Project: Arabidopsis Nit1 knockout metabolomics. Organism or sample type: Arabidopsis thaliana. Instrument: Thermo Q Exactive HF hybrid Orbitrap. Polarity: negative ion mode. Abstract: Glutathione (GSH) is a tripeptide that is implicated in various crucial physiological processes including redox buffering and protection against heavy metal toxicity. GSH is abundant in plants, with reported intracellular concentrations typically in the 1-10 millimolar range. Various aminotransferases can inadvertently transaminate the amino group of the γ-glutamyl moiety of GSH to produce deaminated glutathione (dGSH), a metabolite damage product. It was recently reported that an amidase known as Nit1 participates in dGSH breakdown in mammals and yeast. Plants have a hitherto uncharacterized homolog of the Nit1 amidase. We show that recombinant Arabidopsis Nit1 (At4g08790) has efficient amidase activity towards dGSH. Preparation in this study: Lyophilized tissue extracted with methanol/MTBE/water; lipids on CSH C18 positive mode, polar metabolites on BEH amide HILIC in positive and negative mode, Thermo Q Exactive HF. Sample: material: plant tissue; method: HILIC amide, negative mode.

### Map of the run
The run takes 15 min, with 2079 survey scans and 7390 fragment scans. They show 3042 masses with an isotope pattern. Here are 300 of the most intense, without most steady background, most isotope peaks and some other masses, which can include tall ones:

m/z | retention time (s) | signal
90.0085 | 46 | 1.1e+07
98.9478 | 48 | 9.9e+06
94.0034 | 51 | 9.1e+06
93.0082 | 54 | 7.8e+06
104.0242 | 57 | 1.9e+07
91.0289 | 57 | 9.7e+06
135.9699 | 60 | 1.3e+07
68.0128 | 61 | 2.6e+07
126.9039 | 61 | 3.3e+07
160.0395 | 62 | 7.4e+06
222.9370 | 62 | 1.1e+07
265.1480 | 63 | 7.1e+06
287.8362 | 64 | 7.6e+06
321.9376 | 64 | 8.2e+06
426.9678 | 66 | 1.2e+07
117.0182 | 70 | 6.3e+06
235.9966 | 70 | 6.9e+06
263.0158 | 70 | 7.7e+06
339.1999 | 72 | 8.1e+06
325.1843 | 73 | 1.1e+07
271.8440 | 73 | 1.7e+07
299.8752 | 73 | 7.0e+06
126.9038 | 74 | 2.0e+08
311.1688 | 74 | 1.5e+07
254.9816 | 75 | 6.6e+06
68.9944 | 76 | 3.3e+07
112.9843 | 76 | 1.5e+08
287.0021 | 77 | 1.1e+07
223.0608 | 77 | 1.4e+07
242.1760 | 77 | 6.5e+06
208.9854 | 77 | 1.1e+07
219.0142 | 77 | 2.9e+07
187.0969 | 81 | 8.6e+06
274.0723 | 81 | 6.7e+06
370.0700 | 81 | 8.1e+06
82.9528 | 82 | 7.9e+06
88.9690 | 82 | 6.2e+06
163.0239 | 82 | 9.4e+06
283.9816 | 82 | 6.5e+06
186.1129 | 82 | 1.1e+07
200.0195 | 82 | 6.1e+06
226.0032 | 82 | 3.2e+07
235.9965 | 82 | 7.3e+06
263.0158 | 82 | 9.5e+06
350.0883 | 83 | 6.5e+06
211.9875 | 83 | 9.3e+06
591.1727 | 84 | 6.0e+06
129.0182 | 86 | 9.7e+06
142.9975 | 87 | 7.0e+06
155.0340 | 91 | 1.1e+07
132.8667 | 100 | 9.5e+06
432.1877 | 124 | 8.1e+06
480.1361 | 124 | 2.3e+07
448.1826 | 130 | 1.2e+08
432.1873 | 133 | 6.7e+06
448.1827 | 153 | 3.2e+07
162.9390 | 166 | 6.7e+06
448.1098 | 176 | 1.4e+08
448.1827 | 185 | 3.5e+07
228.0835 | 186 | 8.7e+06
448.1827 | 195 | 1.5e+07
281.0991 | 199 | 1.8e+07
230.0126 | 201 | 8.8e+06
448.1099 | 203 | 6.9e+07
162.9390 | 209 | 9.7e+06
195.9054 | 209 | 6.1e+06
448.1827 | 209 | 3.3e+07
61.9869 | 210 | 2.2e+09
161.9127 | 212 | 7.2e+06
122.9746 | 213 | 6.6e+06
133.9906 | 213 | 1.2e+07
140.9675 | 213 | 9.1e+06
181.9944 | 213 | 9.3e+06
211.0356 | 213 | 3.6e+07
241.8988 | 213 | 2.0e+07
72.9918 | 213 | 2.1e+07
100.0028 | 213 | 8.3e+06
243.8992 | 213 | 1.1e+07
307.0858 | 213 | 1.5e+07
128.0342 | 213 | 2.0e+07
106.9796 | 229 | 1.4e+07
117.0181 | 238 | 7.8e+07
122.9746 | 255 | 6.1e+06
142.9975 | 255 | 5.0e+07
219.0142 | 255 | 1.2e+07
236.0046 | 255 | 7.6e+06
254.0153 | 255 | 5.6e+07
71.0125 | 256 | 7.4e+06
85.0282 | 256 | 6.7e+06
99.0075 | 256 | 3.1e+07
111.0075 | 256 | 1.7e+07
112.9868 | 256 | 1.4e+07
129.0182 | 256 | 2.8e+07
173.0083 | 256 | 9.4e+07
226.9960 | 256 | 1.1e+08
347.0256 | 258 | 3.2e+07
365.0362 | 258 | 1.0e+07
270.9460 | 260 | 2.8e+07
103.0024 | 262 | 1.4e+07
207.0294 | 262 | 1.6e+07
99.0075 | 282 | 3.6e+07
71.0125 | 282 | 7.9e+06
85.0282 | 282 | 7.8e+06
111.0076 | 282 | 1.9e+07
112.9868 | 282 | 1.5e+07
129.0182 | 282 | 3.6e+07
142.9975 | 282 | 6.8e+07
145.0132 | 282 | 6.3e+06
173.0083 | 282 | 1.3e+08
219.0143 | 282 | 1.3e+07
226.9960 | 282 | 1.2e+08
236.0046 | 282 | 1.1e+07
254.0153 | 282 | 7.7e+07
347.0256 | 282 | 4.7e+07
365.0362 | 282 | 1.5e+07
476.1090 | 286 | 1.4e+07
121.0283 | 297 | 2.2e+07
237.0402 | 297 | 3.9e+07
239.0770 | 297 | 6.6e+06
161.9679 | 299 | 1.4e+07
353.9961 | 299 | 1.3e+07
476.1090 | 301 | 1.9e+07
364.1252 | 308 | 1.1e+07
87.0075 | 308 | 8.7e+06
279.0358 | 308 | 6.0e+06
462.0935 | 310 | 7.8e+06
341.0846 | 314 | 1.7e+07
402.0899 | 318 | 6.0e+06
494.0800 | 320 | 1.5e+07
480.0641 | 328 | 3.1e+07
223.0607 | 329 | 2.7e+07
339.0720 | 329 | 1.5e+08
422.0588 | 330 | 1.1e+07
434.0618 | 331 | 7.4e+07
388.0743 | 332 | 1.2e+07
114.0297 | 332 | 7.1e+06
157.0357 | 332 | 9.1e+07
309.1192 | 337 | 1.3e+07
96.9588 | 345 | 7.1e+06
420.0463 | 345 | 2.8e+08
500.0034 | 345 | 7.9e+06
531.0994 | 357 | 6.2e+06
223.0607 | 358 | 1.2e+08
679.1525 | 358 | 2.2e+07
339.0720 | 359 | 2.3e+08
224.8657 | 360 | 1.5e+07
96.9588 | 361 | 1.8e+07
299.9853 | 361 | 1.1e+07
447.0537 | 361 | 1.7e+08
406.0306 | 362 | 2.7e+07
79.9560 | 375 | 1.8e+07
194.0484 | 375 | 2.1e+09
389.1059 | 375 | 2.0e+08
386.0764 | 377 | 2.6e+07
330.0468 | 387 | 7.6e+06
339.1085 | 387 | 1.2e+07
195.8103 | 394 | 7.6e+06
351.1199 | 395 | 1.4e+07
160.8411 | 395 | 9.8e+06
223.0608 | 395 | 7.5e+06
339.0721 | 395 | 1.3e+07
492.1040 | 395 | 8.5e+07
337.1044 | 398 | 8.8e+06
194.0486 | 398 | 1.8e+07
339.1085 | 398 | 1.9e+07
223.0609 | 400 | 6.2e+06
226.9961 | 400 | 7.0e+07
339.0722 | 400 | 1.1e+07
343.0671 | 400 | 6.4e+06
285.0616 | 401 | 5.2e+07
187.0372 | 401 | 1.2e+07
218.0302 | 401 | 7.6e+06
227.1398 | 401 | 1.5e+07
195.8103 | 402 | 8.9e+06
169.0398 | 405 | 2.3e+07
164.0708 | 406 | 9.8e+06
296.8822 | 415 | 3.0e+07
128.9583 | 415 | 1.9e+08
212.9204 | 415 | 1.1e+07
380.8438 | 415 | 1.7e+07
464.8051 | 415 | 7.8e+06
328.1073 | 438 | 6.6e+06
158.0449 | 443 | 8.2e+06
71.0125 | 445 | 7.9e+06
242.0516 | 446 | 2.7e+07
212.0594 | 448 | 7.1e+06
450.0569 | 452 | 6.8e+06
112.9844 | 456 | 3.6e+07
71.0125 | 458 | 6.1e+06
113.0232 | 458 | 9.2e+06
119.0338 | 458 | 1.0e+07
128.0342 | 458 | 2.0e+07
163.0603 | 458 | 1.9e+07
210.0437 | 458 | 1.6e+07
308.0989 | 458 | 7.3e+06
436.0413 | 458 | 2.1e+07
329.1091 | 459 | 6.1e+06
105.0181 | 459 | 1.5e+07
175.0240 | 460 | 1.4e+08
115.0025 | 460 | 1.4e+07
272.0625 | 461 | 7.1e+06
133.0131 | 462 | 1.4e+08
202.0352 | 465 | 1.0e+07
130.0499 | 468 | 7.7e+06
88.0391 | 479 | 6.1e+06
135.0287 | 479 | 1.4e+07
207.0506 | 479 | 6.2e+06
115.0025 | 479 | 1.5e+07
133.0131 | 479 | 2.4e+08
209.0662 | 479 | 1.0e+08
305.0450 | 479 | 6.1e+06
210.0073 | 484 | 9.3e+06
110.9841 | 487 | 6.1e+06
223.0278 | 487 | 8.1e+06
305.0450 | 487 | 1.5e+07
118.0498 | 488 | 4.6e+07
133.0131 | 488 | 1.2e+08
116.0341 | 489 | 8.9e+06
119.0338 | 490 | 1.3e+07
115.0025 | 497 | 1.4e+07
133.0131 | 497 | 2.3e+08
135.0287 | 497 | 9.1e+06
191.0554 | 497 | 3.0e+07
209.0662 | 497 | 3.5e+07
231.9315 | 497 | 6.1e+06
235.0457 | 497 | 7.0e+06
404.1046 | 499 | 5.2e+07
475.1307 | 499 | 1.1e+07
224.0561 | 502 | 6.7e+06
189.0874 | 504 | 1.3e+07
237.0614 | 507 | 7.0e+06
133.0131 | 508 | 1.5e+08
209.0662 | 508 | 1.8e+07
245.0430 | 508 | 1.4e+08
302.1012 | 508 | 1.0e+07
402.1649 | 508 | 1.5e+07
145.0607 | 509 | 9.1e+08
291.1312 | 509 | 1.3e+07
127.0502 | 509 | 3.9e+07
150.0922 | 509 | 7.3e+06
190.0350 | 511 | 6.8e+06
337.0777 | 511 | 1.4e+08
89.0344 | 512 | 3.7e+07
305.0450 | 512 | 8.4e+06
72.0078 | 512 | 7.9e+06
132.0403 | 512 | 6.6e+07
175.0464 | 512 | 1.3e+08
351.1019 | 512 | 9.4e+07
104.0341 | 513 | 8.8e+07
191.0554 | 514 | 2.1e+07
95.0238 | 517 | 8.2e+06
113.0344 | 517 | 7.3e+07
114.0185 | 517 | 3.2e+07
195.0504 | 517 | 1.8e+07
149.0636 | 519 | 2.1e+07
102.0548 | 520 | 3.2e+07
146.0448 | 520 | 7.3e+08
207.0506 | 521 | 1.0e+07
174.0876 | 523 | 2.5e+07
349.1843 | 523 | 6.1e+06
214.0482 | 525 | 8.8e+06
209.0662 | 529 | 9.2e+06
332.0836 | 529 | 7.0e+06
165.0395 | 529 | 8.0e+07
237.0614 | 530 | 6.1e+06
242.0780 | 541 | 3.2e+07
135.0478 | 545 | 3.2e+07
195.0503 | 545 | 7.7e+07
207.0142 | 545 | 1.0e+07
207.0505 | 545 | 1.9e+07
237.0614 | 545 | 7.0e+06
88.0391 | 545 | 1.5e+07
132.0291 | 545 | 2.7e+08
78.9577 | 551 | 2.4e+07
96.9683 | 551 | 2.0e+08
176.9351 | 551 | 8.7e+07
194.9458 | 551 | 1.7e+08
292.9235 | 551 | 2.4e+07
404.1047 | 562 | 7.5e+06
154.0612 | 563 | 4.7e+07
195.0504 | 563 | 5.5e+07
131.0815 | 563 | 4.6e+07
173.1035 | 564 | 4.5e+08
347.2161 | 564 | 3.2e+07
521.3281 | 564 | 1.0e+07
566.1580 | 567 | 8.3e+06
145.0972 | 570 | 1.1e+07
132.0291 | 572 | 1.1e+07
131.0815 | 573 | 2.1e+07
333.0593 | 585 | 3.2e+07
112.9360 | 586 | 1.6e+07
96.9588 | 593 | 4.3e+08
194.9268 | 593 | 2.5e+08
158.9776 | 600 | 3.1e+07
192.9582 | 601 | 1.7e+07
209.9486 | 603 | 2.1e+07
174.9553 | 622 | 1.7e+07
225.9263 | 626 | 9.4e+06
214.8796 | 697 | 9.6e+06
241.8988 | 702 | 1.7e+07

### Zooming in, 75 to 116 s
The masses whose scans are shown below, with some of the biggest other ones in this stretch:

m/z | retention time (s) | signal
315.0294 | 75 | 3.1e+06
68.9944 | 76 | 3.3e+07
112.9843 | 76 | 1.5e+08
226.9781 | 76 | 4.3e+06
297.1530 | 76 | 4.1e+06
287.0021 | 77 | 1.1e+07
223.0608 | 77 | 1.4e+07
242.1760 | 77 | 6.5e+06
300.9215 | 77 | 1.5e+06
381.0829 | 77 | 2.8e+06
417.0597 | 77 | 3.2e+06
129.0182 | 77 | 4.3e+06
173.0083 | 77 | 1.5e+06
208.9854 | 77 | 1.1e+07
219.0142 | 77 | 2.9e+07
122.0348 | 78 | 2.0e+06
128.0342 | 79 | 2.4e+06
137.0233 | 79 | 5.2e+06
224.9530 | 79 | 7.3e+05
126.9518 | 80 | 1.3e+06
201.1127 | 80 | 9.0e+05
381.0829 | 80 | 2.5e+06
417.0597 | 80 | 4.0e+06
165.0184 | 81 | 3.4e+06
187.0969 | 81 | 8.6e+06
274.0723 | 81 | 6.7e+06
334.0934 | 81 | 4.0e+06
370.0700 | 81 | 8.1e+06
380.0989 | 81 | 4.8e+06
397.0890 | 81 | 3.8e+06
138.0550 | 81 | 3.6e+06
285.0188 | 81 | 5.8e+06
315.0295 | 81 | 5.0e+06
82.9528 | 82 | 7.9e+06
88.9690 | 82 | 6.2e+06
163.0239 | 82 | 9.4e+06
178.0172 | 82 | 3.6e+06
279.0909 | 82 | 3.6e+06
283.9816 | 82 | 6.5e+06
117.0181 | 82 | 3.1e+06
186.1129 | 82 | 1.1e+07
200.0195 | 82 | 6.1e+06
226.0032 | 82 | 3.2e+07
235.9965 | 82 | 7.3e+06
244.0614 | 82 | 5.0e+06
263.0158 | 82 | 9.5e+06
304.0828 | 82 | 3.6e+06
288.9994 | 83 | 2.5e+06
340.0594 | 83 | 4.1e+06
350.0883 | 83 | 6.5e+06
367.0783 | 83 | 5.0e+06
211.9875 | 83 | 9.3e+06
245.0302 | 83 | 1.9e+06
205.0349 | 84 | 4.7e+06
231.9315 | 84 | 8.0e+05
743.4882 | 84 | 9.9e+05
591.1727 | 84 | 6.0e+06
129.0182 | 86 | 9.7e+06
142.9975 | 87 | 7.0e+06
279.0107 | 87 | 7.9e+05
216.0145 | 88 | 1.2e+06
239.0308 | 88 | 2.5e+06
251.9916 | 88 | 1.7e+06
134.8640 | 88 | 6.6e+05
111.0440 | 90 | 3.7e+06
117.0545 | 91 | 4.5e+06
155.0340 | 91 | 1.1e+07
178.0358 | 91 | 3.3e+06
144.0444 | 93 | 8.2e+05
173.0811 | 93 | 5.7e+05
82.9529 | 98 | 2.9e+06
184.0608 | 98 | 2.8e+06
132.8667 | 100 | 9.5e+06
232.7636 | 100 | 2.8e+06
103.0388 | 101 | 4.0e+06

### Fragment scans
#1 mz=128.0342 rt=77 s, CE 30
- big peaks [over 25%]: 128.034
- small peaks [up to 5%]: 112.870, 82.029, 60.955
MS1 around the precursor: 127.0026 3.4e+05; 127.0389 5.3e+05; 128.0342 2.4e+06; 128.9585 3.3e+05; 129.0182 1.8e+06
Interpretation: Tentative composition C5H6NO3-.

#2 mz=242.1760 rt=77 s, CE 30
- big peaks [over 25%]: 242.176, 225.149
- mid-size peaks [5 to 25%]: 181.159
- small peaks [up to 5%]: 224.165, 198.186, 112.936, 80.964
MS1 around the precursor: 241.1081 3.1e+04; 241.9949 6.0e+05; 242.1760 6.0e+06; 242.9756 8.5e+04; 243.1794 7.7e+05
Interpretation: Likely formula C13H25NO3 ([M-H]-, ion C13H24NO3-). Estimated probability 1.00. Class: Fatty Acyls.
Assigned peaks: 181.159 C12H21O- (CH3NO2 lost); 198.186 C12H24NO- (CO2 lost); 224.165 C13H22NO2- (H2O lost); 225.149 C13H21O3- (NH3 lost); 242.176 C13H24NO3- (precursor)
Chance of each structure for C13H25NO3 [M-H]-: 13-amino-13-oxotridecanoic acid, NC(=O)CCCCCCCCCCCC(=O)O (in silico), p=17%; none of these, p=83%

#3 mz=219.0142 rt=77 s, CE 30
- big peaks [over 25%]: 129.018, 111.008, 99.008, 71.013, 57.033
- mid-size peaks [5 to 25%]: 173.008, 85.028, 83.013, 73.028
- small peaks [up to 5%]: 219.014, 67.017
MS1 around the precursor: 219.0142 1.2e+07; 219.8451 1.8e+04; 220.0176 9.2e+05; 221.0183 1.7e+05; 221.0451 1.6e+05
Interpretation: Ion formula C7H7O8-; adduct and structure open. Estimated probability 0.99.
Assigned peaks: 57.033 C3H5O-; 71.013 C3H3O2-; 73.028 C3H5O2-; 83.013 C4H3O2-; 85.028 C4H5O2-; 99.008 C4H3O3-; 111.008 C5H3O3-; 129.018 C5H5O4- (C2H2O4 lost); 173.008 C6H5O6- (CH2O2 lost); 219.014 C7H7O8- (precursor)

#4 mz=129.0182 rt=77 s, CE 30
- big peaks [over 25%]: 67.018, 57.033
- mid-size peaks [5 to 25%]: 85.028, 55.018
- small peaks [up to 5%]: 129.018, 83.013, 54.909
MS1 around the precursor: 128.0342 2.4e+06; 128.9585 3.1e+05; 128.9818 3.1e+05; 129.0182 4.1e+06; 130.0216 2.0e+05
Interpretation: Ion formula C5H5O4-; adduct and structure open. Estimated probability 1.00.
Assigned peaks: 55.018 C3H3O- (C2H2O3 lost); 57.033 C3H5O- (C2O3 lost); 67.018 C4H3O- (CH2O3 lost); 85.028 C4H5O2- (CO2 lost); 129.018 C5H5O4- (precursor)

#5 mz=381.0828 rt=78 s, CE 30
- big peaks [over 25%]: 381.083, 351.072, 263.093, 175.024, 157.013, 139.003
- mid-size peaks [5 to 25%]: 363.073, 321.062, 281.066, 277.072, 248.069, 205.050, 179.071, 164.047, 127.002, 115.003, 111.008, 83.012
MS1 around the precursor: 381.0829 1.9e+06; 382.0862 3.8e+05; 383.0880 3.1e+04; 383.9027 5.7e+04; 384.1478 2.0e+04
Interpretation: Ion formula C17H17O10-; adduct and structure open. Estimated probability 0.99.
Assigned peaks: 83.012 C4H3O2-; 111.008 C5H3O3-; 115.003 C4H3O4-; 127.002 C5H3O4-; 157.013 C6H5O5-; 175.024 C6H7O6-; 179.071 C10H11O3-; 205.050 C11H9O4-; 281.066 C13H13O7-; 351.072 C16H15O9- (CH2O lost); 381.083 C17H17O10- (precursor)

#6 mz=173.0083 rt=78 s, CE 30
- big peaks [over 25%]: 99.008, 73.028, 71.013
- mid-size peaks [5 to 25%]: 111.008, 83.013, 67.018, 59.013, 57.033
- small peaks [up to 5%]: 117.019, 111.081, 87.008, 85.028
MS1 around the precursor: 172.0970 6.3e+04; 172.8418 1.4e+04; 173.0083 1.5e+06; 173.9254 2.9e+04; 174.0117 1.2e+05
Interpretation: Ion formula C6H5O6-; adduct and structure open. Estimated probability 0.91.
Assigned peaks: 57.033 C3H5O-; 59.013 C2H3O2-; 67.018 C4H3O-; 71.013 C3H3O2-; 73.028 C3H5O2- (C3O4 lost); 83.013 C4H3O2- (C2H2O4 lost); 99.008 C4H3O3- (C2H2O3 lost); 111.008 C5H3O3- (CH2O3 lost)

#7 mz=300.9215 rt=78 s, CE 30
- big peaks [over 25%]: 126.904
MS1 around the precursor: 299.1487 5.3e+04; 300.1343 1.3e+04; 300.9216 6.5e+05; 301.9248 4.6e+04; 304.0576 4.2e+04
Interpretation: Reads as inorganic or metal-containing ion. Estimated probability 0.65.

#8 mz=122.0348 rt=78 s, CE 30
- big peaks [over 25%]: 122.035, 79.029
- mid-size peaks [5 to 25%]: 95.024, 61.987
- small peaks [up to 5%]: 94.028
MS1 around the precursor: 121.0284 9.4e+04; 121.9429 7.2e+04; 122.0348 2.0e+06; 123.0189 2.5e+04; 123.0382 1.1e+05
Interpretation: Ion formula C5H4N3O-; adduct and structure open. Estimated probability 0.92.
Assigned peaks: 79.029 C4H3N2- (HNCO lost); 95.024 C4H3N2O- (HCN lost); 122.035 C5H4N3O- (precursor)

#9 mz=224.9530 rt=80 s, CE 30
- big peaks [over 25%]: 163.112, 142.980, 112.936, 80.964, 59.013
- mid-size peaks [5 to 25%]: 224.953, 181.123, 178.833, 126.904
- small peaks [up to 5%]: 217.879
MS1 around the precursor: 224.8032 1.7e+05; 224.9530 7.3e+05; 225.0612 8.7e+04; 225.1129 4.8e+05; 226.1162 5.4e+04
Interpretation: Ion formula C5H5O6S2-; adduct and structure open. Estimated probability 0.98.
Assigned peaks: 59.013 C2H3O2-; 80.964 HO3S-; 112.936 HO3S2-; 142.980 C5H3O3S- (H2O3S lost); 224.953 C5H5O6S2- (precursor)

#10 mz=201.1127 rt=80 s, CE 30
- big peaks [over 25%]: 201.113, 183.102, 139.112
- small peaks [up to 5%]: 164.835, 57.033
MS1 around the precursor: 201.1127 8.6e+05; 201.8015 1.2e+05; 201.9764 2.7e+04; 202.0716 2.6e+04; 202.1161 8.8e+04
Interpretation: [M-H]- of Sebacic acid (C10H18O4); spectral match. O=C(O)CCCCCCCCC(=O)O Lipid shorthand: FA 10:1;O2.
Assigned peaks: 57.033 C3H5O-; 139.112 C9H15O- (CH2O3 lost); 183.102 C10H15O3- (H2O lost); 201.113 C10H17O4- (precursor)

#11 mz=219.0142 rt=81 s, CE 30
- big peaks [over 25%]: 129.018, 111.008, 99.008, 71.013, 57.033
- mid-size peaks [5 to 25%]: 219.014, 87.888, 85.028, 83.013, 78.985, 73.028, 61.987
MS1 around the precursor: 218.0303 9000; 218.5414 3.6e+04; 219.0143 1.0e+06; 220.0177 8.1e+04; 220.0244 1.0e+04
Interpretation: Ion formula C7H7O8-; adduct and structure open. Estimated probability 0.99.
Assigned peaks: 57.033 C3H5O-; 71.013 C3H3O2-; 73.028 C3H5O2-; 83.013 C4H3O2-; 85.028 C4H5O2-; 99.008 C4H3O3-; 111.008 C5H3O3-; 129.018 C5H5O4- (C2H2O4 lost); 219.014 C7H7O8- (precursor)

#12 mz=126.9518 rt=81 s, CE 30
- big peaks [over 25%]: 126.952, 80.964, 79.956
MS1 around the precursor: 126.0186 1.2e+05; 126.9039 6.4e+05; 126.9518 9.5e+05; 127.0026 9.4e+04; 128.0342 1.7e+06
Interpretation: Likely formula CH4O3S2 ([M-H]-, ion CH3O3S2-). Estimated probability 0.99.
Assigned peaks: 80.964 HO3S- (CH2S lost); 126.952 CH3O3S2- (precursor)
Chance of each structure for CH4O3S2 [M-H]-: sulfanylmethanesulfonic acid, O=S(=O)(O)CS, p=38%; sulfosulfanylmethane, CSS(=O)(=O)O, p=37%; none of these, p=25%

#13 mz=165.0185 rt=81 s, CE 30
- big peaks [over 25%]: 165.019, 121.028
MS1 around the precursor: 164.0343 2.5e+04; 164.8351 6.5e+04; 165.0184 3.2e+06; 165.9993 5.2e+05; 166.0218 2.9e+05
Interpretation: Likely formula C8H6O4 ([M-H]-, ion C8H5O4-). Estimated probability 0.99.
Assigned peaks: 121.028 C7H5O2- (CO2 lost); 165.019 C8H5O4- (precursor)
Chance of each structure for C8H6O4 [M-H]-: Terephthalic acid, O=C(O)c1ccc(C(=O)O)cc1, p=10%; none of these, p=90%

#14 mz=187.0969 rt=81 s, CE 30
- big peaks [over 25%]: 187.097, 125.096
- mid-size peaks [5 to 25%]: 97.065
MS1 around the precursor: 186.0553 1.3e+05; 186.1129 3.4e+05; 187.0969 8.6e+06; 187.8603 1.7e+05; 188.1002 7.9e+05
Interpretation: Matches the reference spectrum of Azelaic acid. Formula C9H16O4, ion [M-H]-, structure O=C(O)CCCCCCCC(=O)O. A positional isomer or stereoisomer could give the same spectrum.
Assigned peaks: 97.065 C6H9O- (C3H6O3 lost); 125.096 C8H13O- (CH2O3 lost); 187.097 C9H15O4- (precursor)

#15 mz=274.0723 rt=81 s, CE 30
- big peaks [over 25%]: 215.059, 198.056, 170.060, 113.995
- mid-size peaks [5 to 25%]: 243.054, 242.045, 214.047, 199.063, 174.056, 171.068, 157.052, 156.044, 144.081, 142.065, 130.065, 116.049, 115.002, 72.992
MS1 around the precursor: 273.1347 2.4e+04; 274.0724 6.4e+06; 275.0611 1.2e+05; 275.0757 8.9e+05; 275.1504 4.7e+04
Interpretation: Ion formula C14H12NO5-; adduct and structure open. Estimated probability 0.92.
Assigned peaks: 72.992 C2HO3-; 115.002 C4H3O4-; 116.049 C8H6N-; 130.065 C9H8N-; 142.065 C10H8N-; 144.081 C10H10N-; 156.044 C10H6NO-; 170.060 C11H8NO-; 174.056 C10H8NO2-; 198.056 C12H8NO2- (C2H4O3 lost); 242.045 C13H8NO4- (CH4O lost)

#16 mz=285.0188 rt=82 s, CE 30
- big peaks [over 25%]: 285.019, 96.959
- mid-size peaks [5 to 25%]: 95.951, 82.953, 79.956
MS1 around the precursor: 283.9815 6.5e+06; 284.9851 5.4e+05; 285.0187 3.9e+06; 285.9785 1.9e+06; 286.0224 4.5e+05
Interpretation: Likely formula C10H10N2O6S ([M-H]-, ion C10H9N2O6S-). Estimated probability 0.78.
Assigned peaks: 96.959 HO4S-; 285.019 C10H9N2O6S- (precursor)

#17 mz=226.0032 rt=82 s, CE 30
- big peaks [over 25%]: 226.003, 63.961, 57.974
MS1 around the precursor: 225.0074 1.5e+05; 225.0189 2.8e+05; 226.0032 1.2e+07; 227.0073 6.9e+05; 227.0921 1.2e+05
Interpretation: Tentative formulas, best first: C5H8NO7S- 0.21.

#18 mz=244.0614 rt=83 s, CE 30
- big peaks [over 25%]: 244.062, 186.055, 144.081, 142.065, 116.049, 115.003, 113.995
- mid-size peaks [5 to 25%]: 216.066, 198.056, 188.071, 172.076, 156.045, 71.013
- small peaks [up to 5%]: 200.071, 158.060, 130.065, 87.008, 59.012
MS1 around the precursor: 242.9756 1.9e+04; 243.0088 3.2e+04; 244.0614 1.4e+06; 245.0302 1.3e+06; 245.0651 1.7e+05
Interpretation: Ion formula C13H10NO4-; adduct and structure open. Estimated probability 0.99.
Assigned peaks: 71.013 C3H3O2-; 87.008 C3H3O3-; 115.003 C4H3O4-; 116.049 C8H6N-; 142.065 C10H8N-; 144.081 C10H10N- (C3O4 lost); 156.045 C10H6NO- (C3H4O3 lost); 158.060 C10H8NO- (C3H2O3 lost); 172.076 C11H10NO- (C2O3 lost); 186.055 C11H8NO2- (C2H2O2 lost); 188.071 C11H10NO2- (C2O2 lost); 200.071 C12H10NO2- (CO2 lost); 216.066 C12H10NO3- (CO lost); 244.062 C13H10NO4- (precursor)

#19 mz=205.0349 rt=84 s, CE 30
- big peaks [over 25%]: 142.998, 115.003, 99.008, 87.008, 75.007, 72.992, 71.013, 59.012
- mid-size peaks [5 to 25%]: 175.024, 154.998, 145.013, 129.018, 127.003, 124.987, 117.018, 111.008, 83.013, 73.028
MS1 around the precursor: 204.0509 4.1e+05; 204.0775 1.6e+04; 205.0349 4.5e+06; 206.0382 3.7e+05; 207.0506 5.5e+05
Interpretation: Ion formula C7H9O7-; adduct and structure open. Estimated probability 1.00.
Assigned peaks: 59.012 C2H3O2-; 71.013 C3H3O2-; 72.992 C2HO3-; 73.028 C3H5O2-; 75.007 C2H3O3-; 83.013 C4H3O2-; 87.008 C3H3O3-; 99.008 C4H3O3-; 111.008 C5H3O3- (C2H6O4 lost); 115.003 C4H3O4- (C3H6O3 lost); 117.018 C4H5O4- (C3H4O3 lost); 127.003 C5H3O4- (C2H6O3 lost); 129.018 C5H5O4- (C2H4O3 lost); 142.998 C5H3O5- (C2H6O2 lost); 145.013 C5H5O5- (C2H4O2 lost); 175.024 C6H7O6- (CH2O lost)

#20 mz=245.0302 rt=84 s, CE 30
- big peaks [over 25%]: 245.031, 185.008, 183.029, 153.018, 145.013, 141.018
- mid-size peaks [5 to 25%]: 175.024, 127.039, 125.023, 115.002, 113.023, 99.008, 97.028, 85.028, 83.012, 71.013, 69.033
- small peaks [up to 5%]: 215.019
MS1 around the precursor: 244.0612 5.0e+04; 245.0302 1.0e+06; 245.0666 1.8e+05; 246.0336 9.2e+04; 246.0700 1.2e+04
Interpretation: Ion formula C9H9O8-; adduct and structure open. Estimated probability 0.99.
Assigned peaks: 69.033 C4H5O-; 71.013 C3H3O2-; 83.012 C4H3O2-; 85.028 C4H5O2-; 97.028 C5H5O2-; 99.008 C4H3O3-; 113.023 C5H5O3-; 115.002 C4H3O4-; 125.023 C6H5O3-; 127.039 C6H7O3-; 141.018 C6H5O4-; 145.013 C5H5O5-; 153.018 C7H5O4- (C2H4O4 lost); 175.024 C6H7O6- (C3H2O2 lost); 183.029 C8H7O5- (CH2O3 lost); 185.008 C7H5O6- (C2H4O2 lost); 245.031 C9H9O8- (precursor)

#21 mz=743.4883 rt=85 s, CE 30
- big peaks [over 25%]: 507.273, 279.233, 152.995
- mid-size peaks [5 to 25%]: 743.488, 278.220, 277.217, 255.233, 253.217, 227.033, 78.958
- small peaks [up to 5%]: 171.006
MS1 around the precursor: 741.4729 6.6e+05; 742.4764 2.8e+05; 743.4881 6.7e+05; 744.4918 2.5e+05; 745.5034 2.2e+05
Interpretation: phosphatidylglycerol (or its isomer BMP); PG 34:3; C40H73O10P; [M-H]-. Sum composition; the individual chains are not resolved.
Assigned peaks: 78.958 O3P-; 152.995 C3H6O5P-; 253.217 C16H29O2-; 507.273 C24H44O9P-; 743.488 C40H72O10P- (precursor)

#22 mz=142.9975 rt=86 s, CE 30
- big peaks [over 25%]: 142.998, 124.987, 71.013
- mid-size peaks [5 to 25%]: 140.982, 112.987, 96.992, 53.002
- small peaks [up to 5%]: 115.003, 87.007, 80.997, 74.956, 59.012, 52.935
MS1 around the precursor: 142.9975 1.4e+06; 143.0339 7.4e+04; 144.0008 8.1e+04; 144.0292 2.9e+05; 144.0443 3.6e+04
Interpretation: Ion formula C5H3O5-; adduct and structure open. Estimated probability 1.00.
Assigned peaks: 53.002 C3HO- (C2H2O4 lost); 59.012 C2H3O2- (C3O3 lost); 71.013 C3H3O2- (C2O3 lost); 80.997 C4HO2- (CH2O3 lost); 87.007 C3H3O3- (C2O2 lost); 96.992 C4HO3- (CH2O2 lost); 112.987 C4HO4- (CH2O lost); 115.003 C4H3O4- (CO lost); 142.998 C5H3O5- (precursor)

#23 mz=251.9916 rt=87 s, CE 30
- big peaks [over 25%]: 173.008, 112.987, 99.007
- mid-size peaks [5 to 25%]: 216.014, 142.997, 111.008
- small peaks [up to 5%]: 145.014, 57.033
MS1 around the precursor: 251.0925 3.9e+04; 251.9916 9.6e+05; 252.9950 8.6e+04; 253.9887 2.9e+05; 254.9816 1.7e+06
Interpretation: Likely formula C7H7NO7 ([M+Cl]-, ion C7H7ClNO7-). Another ion of the same compound would help confirm this. Estimated probability 0.76.
Assigned peaks: 57.033 C3H5O-; 99.007 C4H3O3-; 111.008 C5H3O3-; 112.987 C4HO4-; 142.997 C5H3O5-; 145.014 C5H5O5-; 173.008 C6H5O6- (CH2ClNO lost); 216.014 C7H6NO7- (HCl lost)

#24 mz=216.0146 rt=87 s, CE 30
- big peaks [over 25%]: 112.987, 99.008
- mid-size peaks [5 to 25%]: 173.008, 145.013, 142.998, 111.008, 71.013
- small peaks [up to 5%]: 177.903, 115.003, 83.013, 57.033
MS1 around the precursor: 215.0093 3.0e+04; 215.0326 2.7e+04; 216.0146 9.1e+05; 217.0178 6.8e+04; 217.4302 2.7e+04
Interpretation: Appears at about the same time as scan 23, and the two masses fit one molecule, C7H7NO7, as [M+Cl]- there and [M-H]- here. The ion is then C7H6NO7-.
Assigned peaks: 71.013 C3H3O2-; 99.008 C4H3O3-; 111.008 C5H3O3-; 112.987 C4HO4-; 142.998 C5H3O5- (C2H3NO2 lost); 145.013 C5H5O5- (C2HNO2 lost); 173.008 C6H5O6- (HNCO lost)

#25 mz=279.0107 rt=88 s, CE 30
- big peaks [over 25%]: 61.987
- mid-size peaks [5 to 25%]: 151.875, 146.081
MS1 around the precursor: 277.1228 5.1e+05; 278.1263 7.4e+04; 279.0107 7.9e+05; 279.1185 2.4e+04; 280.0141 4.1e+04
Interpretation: Appears at about the same time as scan 23, and the two masses fit one molecule, C7H7NO7, as [M+Cl]- there and [M+NO3]- here. Going by this scan only: Tentative formulas, best first: C8H11N2O5S2- 0.26; C7H7N2O10- 0.21.

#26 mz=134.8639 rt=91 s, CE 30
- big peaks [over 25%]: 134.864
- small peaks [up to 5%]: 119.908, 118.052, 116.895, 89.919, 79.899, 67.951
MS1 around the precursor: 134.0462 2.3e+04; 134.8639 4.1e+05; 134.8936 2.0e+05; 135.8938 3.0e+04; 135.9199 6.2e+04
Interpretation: Reads as inorganic or metal-containing ion. Estimated probability 0.65.

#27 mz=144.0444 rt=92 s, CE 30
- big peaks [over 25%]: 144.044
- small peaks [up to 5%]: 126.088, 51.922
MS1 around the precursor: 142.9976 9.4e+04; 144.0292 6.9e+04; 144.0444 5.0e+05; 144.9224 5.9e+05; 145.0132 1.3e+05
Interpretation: Ion formula C9H6NO-; adduct and structure open. May be an in-source fragment.

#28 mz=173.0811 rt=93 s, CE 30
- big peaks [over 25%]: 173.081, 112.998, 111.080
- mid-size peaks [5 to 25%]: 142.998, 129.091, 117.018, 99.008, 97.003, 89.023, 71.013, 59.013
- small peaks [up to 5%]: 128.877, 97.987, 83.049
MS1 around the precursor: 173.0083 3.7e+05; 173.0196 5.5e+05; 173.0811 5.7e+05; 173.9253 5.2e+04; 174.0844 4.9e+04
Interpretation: Likely formula C8H14O4 ([M-H]-, ion C8H13O4-). Estimated probability 0.88. The spectrum may be mixed.
Assigned peaks: 59.013 C2H3O2-; 71.013 C3H3O2-; 83.049 C5H7O- (C3H6O3 lost); 89.023 C3H5O3- (C5H8O lost); 99.008 C4H3O3- (C4H10O lost); 111.080 C7H11O- (CH2O3 lost); 117.018 C4H5O4- (C4H8 lost); 129.091 C7H13O2- (CO2 lost); 173.081 C8H13O4- (precursor)
Chance of each structure for C8H14O4 [M-H]-: Suberic acid, O=C(O)CCCCCCC(=O)O, p=22%; 2,4-dimethyladipic acid, CC(CC(=O)O)CC(C)C(=O)O, p=7%; none of these, p=71%

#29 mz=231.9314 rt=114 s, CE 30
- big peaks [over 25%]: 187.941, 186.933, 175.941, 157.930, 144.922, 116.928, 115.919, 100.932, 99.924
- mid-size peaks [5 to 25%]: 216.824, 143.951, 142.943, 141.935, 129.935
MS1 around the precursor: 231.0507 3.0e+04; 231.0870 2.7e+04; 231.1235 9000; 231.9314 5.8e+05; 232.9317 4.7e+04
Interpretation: Reads as inorganic or metal-containing ion. Estimated probability 0.80.

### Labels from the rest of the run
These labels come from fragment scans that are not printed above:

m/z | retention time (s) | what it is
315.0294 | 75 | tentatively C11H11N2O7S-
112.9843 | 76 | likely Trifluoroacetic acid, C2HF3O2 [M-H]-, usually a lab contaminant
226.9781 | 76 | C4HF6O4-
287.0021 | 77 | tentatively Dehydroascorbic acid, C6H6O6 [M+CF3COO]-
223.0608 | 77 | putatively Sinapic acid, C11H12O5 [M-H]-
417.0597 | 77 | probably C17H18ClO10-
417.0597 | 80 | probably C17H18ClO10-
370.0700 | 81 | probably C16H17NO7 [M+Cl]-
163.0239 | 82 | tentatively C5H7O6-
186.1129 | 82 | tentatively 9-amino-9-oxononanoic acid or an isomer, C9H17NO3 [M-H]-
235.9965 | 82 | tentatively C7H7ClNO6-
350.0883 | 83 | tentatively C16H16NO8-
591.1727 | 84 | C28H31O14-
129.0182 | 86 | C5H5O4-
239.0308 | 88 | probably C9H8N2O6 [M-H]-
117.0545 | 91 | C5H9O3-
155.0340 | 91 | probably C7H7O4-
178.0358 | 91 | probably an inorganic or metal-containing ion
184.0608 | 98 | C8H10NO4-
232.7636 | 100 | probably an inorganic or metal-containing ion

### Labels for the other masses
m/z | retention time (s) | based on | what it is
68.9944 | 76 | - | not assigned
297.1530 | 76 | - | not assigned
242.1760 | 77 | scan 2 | probably C13H25NO3 [M-H]-
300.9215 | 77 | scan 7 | probably an inorganic or metal-containing ion
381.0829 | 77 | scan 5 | C17H17O10-
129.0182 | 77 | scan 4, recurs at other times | C5H5O4- (perhaps background, or a peak's tail)
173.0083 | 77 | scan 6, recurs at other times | C6H5O6- (perhaps background, or a peak's tail)
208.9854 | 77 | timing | probably [M+Cl]- of the molecule that gives 287.0021 (tentatively Dehydroascorbic acid)
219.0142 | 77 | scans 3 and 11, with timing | probably [M+HCOO]- of the molecule that gives 287.0021 (tentatively Dehydroascorbic acid)
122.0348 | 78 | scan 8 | C5H4N3O-
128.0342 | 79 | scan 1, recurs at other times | tentatively C5H6NO3- (perhaps background, or a peak's tail)
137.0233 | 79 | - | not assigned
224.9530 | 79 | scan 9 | C5H5O6S2-
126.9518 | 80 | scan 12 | probably CH4O3S2 [M-H]-
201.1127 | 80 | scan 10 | putatively Sebacic acid, C10H18O4 [M-H]-
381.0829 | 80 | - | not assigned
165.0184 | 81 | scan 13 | probably C8H6O4 [M-H]-
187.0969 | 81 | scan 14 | putatively Azelaic acid, C9H16O4 [M-H]-
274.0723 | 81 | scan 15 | C14H12NO5-
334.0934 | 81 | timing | probably [M-H]- of the molecule that gives 370.0700 (C16H17NO7)
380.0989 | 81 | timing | probably [M+HCOO]- of the molecule that gives 370.0700 (C16H17NO7)
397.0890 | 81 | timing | probably [M+NO3]- of the molecule that gives 370.0700 (C16H17NO7)
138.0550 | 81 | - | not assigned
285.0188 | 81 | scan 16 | probably C10H10N2O6S [M-H]-
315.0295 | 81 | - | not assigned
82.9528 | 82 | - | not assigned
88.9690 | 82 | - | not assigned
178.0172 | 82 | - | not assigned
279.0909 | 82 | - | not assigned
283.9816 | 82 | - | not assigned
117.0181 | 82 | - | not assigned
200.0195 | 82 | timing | probably [M-H]- of the molecule that gives 235.9965 (tentatively C7H7NO6)
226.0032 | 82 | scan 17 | not assigned
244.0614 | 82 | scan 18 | C13H10NO4-
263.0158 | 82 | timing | probably [M+NO3]- of the molecule that gives 235.9965 (tentatively C7H7NO6)
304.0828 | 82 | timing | probably [M-H]- of the molecule that gives 350.0883 (tentatively C15H15NO6)
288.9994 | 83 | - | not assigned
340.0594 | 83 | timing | probably [M+Cl]- of the molecule that gives 350.0883 (tentatively C15H15NO6)
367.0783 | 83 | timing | probably [M+NO3]- of the molecule that gives 350.0883 (tentatively C15H15NO6)
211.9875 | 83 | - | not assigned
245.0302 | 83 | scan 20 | C9H9O8-
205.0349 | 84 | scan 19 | C7H9O7-
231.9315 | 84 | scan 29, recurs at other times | probably an inorganic or metal-containing ion (perhaps background, or a peak's tail)
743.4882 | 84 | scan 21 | PG 34:3 or its isomer BMP, C40H73O10P [M-H]-
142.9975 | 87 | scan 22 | C5H3O5-
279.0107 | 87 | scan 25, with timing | probably [M+NO3]- of the molecule that gives 251.9916 (C7H7NO7)
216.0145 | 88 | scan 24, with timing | probably [M-H]- of the molecule that gives 251.9916 (C7H7NO7)
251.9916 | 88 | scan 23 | probably C7H7NO7 [M+Cl]-
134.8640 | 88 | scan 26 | probably an inorganic or metal-containing ion
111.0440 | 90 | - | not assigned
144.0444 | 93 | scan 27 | probably C9H6NO-
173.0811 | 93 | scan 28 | probably C8H14O4 [M-H]- (the spectrum may be mixed)
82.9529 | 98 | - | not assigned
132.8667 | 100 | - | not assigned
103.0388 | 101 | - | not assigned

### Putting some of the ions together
- At 77 s, 3 masses probably come from one molecule, tentatively Dehydroascorbic acid (C6H6O6): 287.0021 [M+CF3COO]-, 219.0142 [M+HCOO]- and 208.9854 [M+Cl]-.
- At 81 s, 4 masses probably come from one molecule, C16H17NO7: 370.0700 [M+Cl]-, 334.0934 [M-H]-, 380.0989 [M+HCOO]- and 397.0890 [M+NO3]-.
- At 82 s, 3 masses probably come from one molecule, C7H7NO6: 235.9965 [M+Cl]-, 200.0195 [M-H]- and 263.0158 [M+NO3]-.
- At 83 s, 4 masses probably come from one molecule, C15H15NO6: 350.0883 [M+HCOO]-, 304.0828 [M-H]-, 340.0594 [M+Cl]- and 367.0783 [M+NO3]-.
- At 88 s, 3 masses probably come from one molecule, C7H7NO7: 251.9916 [M+Cl]-, 216.0145 [M-H]- and 279.0107 [M+NO3]-.